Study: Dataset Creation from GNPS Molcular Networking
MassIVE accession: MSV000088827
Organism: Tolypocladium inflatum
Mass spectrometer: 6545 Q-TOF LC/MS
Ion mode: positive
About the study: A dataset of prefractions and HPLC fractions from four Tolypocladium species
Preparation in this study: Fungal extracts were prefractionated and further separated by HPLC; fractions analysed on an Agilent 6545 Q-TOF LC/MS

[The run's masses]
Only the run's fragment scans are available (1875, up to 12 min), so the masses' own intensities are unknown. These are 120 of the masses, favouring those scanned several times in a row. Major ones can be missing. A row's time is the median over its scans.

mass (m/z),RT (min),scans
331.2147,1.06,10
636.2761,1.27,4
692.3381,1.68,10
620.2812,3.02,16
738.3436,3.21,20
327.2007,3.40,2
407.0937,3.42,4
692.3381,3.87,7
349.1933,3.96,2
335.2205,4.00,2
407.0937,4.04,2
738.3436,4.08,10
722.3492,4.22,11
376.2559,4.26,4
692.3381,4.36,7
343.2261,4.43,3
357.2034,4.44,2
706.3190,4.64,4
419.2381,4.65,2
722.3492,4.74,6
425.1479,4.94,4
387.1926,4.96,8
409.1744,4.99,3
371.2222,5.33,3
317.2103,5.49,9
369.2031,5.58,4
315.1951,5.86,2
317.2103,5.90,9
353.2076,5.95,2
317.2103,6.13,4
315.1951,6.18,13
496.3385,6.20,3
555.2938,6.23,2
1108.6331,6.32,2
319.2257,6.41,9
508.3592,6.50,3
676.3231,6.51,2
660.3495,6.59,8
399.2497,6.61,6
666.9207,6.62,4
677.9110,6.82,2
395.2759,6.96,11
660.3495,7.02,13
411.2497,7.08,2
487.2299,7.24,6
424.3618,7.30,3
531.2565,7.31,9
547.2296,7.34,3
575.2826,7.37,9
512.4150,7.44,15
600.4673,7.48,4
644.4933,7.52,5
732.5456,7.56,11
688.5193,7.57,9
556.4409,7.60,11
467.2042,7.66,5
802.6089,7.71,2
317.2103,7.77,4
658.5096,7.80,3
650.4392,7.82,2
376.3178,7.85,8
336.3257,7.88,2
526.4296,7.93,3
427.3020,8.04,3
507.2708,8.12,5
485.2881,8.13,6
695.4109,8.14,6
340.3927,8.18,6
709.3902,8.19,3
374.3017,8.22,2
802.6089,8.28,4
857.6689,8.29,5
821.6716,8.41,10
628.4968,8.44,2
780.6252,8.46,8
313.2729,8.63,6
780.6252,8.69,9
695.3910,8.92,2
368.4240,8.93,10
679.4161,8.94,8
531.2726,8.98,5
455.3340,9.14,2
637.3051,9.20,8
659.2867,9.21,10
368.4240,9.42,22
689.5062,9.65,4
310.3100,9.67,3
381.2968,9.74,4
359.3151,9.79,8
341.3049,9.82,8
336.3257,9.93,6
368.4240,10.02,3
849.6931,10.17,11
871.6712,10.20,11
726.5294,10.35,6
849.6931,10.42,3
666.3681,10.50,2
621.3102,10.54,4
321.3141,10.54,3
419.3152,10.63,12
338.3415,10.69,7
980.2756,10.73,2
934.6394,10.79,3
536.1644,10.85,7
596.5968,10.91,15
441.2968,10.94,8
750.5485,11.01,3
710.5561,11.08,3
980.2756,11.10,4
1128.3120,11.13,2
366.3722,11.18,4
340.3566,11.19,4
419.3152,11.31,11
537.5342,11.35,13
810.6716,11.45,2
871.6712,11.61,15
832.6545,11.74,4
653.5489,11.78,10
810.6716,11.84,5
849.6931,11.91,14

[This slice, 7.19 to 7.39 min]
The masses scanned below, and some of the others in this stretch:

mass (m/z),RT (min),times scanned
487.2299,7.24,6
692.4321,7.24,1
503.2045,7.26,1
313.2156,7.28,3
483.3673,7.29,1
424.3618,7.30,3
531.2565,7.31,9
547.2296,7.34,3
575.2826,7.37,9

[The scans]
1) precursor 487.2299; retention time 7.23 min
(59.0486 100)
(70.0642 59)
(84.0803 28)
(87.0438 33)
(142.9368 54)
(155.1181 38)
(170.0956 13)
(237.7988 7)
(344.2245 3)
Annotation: By mass alone: 155.1181 C8H15N2O+, 87.0438 C4H7O2+, 84.0803 C5H10N+, 70.0642 C4H8N+, 59.0486 C3H7O+. Commonly read as 84.0803 (lysine or pipecolate immonium), 70.0642 (proline immonium), though other structures fit.

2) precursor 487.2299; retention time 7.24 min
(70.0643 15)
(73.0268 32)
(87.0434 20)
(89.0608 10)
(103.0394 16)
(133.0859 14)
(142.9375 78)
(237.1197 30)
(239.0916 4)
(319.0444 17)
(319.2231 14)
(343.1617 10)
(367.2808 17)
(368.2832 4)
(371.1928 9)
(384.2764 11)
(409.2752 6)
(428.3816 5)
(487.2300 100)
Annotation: By mass alone: 103.0394 C4H7O3+, 87.0434 C4H7O2+, 70.0643 C4H8N+. Commonly read as 70.0643 (proline immonium), though other structures fit.

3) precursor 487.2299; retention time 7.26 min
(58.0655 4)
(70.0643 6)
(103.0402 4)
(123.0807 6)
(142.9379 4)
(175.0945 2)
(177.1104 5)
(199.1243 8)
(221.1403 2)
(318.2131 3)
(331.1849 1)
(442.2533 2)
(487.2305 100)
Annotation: By mass alone: 123.0807 C8H11O+, 70.0643 C4H8N+, 58.0655 C3H8N+. Commonly read as 70.0643 (proline immonium), though other structures fit.

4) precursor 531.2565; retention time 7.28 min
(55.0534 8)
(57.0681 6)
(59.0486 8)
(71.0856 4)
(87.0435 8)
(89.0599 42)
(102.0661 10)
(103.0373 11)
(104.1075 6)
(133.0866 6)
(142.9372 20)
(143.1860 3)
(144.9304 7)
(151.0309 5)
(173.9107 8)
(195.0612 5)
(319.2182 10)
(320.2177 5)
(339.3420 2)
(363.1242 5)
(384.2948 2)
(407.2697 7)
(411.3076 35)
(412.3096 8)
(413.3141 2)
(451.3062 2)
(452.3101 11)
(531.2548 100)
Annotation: Best ion formula, uncertain: C27H40NaO9+.

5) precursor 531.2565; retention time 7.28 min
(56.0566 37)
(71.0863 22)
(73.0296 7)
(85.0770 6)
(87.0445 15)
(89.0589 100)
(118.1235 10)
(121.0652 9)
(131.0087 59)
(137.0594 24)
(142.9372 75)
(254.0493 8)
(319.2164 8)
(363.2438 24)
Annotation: By mass alone: 121.0652 C8H9O+, 118.1235 C6H16NO+, 89.0589 C4H9O2+, 87.0445 C4H7O2+, 71.0863 C5H11+. Commonly read as 89.0589 (polyethylene glycol unit), though other structures fit.

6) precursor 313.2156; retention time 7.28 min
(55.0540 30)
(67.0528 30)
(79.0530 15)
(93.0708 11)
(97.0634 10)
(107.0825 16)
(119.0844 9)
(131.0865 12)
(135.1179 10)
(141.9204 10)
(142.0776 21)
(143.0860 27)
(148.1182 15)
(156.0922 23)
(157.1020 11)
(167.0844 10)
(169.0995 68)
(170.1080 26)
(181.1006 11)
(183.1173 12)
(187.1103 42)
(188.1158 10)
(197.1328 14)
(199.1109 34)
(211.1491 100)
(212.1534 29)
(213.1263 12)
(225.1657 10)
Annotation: C21H29O2+; most likely C21H28O2 as [M+H]+. No structure assigned. Confidence 0.74.

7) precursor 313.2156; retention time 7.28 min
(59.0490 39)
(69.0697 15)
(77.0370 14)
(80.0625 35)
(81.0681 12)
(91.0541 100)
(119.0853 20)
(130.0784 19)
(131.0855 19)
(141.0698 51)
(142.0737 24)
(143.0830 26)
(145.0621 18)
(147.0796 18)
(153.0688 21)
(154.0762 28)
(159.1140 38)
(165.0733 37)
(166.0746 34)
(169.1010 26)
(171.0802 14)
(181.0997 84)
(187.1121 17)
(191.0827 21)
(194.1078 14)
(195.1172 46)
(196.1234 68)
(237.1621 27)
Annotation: C21H29O2+; most likely C21H28O2 as [M+H]+. No structure assigned. Confidence 0.74.

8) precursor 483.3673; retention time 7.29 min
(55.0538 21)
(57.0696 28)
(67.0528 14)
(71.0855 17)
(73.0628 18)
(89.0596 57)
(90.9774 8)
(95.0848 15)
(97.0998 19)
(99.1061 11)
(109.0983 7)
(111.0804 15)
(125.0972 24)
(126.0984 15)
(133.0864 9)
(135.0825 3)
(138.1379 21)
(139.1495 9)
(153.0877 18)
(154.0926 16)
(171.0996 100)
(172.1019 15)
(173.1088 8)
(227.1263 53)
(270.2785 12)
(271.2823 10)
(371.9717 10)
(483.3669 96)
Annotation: By mass alone: 95.0848 C7H11+, 89.0596 C4H9O2+, 71.0855 C5H11+, 57.0696 C4H9+, 55.0538 C4H7+. Commonly read as 89.0596 (polyethylene glycol unit), though other structures fit.

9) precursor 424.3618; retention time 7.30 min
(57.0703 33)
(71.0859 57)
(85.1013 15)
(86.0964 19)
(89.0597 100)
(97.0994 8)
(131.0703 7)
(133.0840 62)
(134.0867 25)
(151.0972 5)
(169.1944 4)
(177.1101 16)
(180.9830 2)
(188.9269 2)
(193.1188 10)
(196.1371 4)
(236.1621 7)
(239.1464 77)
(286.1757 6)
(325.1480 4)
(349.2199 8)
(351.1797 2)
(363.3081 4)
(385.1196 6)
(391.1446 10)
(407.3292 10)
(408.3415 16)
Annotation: By mass alone: 89.0597 C4H9O2+, 86.0964 C5H12N+, 85.1013 C6H13+, 71.0859 C5H11+, 57.0703 C4H9+. Commonly read as 89.0597 (polyethylene glycol unit), 86.0964 (leucine or isoleucine immonium), though other structures fit.

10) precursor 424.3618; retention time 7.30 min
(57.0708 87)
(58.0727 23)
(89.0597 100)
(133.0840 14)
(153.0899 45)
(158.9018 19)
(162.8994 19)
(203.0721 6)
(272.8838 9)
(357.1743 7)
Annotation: [M+NH4]+ of C22H46O6; a weak lead is Laureth-5, CCCCCCCCCCCCOCCOCCOCCOCCOCCO or something close to it. Confidence 0.65.

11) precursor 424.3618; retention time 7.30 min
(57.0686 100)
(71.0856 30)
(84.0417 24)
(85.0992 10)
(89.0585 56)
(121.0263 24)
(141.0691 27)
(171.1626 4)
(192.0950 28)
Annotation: Best ion formula, uncertain: C22H50NO6+. This spectrum alone may not be enough to confirm it.

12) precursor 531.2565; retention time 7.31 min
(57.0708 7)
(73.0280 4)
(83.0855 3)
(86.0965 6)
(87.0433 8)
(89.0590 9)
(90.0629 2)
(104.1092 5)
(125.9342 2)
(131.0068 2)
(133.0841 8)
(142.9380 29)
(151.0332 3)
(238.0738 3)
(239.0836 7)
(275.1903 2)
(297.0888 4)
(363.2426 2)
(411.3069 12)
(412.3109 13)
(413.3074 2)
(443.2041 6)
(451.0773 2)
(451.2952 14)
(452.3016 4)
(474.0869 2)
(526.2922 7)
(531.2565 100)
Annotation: By mass alone: 89.0590 C4H9O2+, 87.0433 C4H7O2+, 86.0965 C5H12N+, 73.0280 C3H5O2+, 57.0708 C4H9+. Commonly read as 89.0590 (polyethylene glycol unit), 86.0965 (leucine or isoleucine immonium), though other structures fit.

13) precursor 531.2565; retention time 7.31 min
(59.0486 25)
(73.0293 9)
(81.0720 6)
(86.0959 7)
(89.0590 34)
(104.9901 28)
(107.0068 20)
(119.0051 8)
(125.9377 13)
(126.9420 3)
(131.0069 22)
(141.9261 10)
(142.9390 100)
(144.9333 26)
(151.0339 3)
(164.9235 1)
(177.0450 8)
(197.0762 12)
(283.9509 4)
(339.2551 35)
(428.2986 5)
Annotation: By mass alone: 89.0590 C4H9O2+, 86.0959 C5H12N+, 73.0293 C3H5O2+, 59.0486 C3H7O+. Commonly read as 89.0590 (polyethylene glycol unit), though other structures fit.

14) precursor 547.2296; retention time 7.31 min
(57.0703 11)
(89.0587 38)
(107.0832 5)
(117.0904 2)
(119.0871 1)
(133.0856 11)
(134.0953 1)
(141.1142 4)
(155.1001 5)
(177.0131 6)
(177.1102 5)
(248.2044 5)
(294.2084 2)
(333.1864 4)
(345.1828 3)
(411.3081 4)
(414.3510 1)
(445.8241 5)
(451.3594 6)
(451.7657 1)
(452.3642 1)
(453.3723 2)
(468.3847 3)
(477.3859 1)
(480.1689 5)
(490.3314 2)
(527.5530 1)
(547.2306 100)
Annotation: Best ion formula, uncertain: C30H36NaO8+. Confidence 0.54.

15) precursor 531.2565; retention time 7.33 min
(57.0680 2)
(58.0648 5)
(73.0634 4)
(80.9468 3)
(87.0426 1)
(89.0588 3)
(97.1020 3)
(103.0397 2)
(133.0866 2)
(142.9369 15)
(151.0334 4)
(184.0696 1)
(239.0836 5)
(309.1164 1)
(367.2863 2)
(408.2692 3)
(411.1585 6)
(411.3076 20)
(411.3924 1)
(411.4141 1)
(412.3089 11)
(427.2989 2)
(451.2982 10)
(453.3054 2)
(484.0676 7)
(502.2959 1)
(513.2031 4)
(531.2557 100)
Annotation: Precursor loses SO3 to 451.2982. By mass alone: 133.0866 C6H13O3+, 103.0397 C4H7O3+, 97.1020 C7H13+, 89.0588 C4H9O2+, 58.0648 C3H8N+. Commonly read as 89.0588 (polyethylene glycol unit), though other structures fit.

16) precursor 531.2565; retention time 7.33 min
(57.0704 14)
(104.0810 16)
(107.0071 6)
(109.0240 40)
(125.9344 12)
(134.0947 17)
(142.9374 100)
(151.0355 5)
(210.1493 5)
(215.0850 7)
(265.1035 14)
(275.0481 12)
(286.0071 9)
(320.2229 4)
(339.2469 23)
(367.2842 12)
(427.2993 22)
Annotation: By mass alone: 104.0810 C3H10N3O+, 57.0704 C4H9+.

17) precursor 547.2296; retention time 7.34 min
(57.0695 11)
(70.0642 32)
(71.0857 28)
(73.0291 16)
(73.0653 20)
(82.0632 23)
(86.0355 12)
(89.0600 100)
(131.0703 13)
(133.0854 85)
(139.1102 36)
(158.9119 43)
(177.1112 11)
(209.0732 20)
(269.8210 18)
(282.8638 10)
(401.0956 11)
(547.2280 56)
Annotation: By mass alone: 89.0600 C4H9O2+, 73.0653 C4H9O+, 73.0291 C3H5O2+, 71.0857 C5H11+, 70.0642 C4H8N+. Commonly read as 89.0600 (polyethylene glycol unit), 70.0642 (proline immonium), though other structures fit.

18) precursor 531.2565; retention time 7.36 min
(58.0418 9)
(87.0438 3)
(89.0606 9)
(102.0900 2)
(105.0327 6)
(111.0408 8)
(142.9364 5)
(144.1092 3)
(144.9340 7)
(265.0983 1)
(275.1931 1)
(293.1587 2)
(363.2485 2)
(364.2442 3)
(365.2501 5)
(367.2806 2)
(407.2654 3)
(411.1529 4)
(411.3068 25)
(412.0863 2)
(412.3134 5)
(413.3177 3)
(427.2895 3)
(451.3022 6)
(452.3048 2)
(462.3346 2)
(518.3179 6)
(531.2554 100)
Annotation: Precursor loses SO3 to 451.3022. By mass alone: 89.0606 C4H9O2+, 87.0438 C4H7O2+. Commonly read as 89.0606 (polyethylene glycol unit), though other structures fit.

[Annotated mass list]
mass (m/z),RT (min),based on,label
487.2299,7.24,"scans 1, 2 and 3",unknown
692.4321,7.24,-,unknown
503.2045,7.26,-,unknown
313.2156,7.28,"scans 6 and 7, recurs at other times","probably C21H28O2 [M+H]+ (perhaps background, or a peak's tail)"
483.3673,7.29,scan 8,unknown
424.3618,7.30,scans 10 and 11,"tentatively Laureth-5 or an isomer, C22H46O6 [M+NH4]+, usually a lab contaminant"
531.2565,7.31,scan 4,tentatively C27H40NaO9+
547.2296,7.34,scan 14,tentatively C30H36NaO8+
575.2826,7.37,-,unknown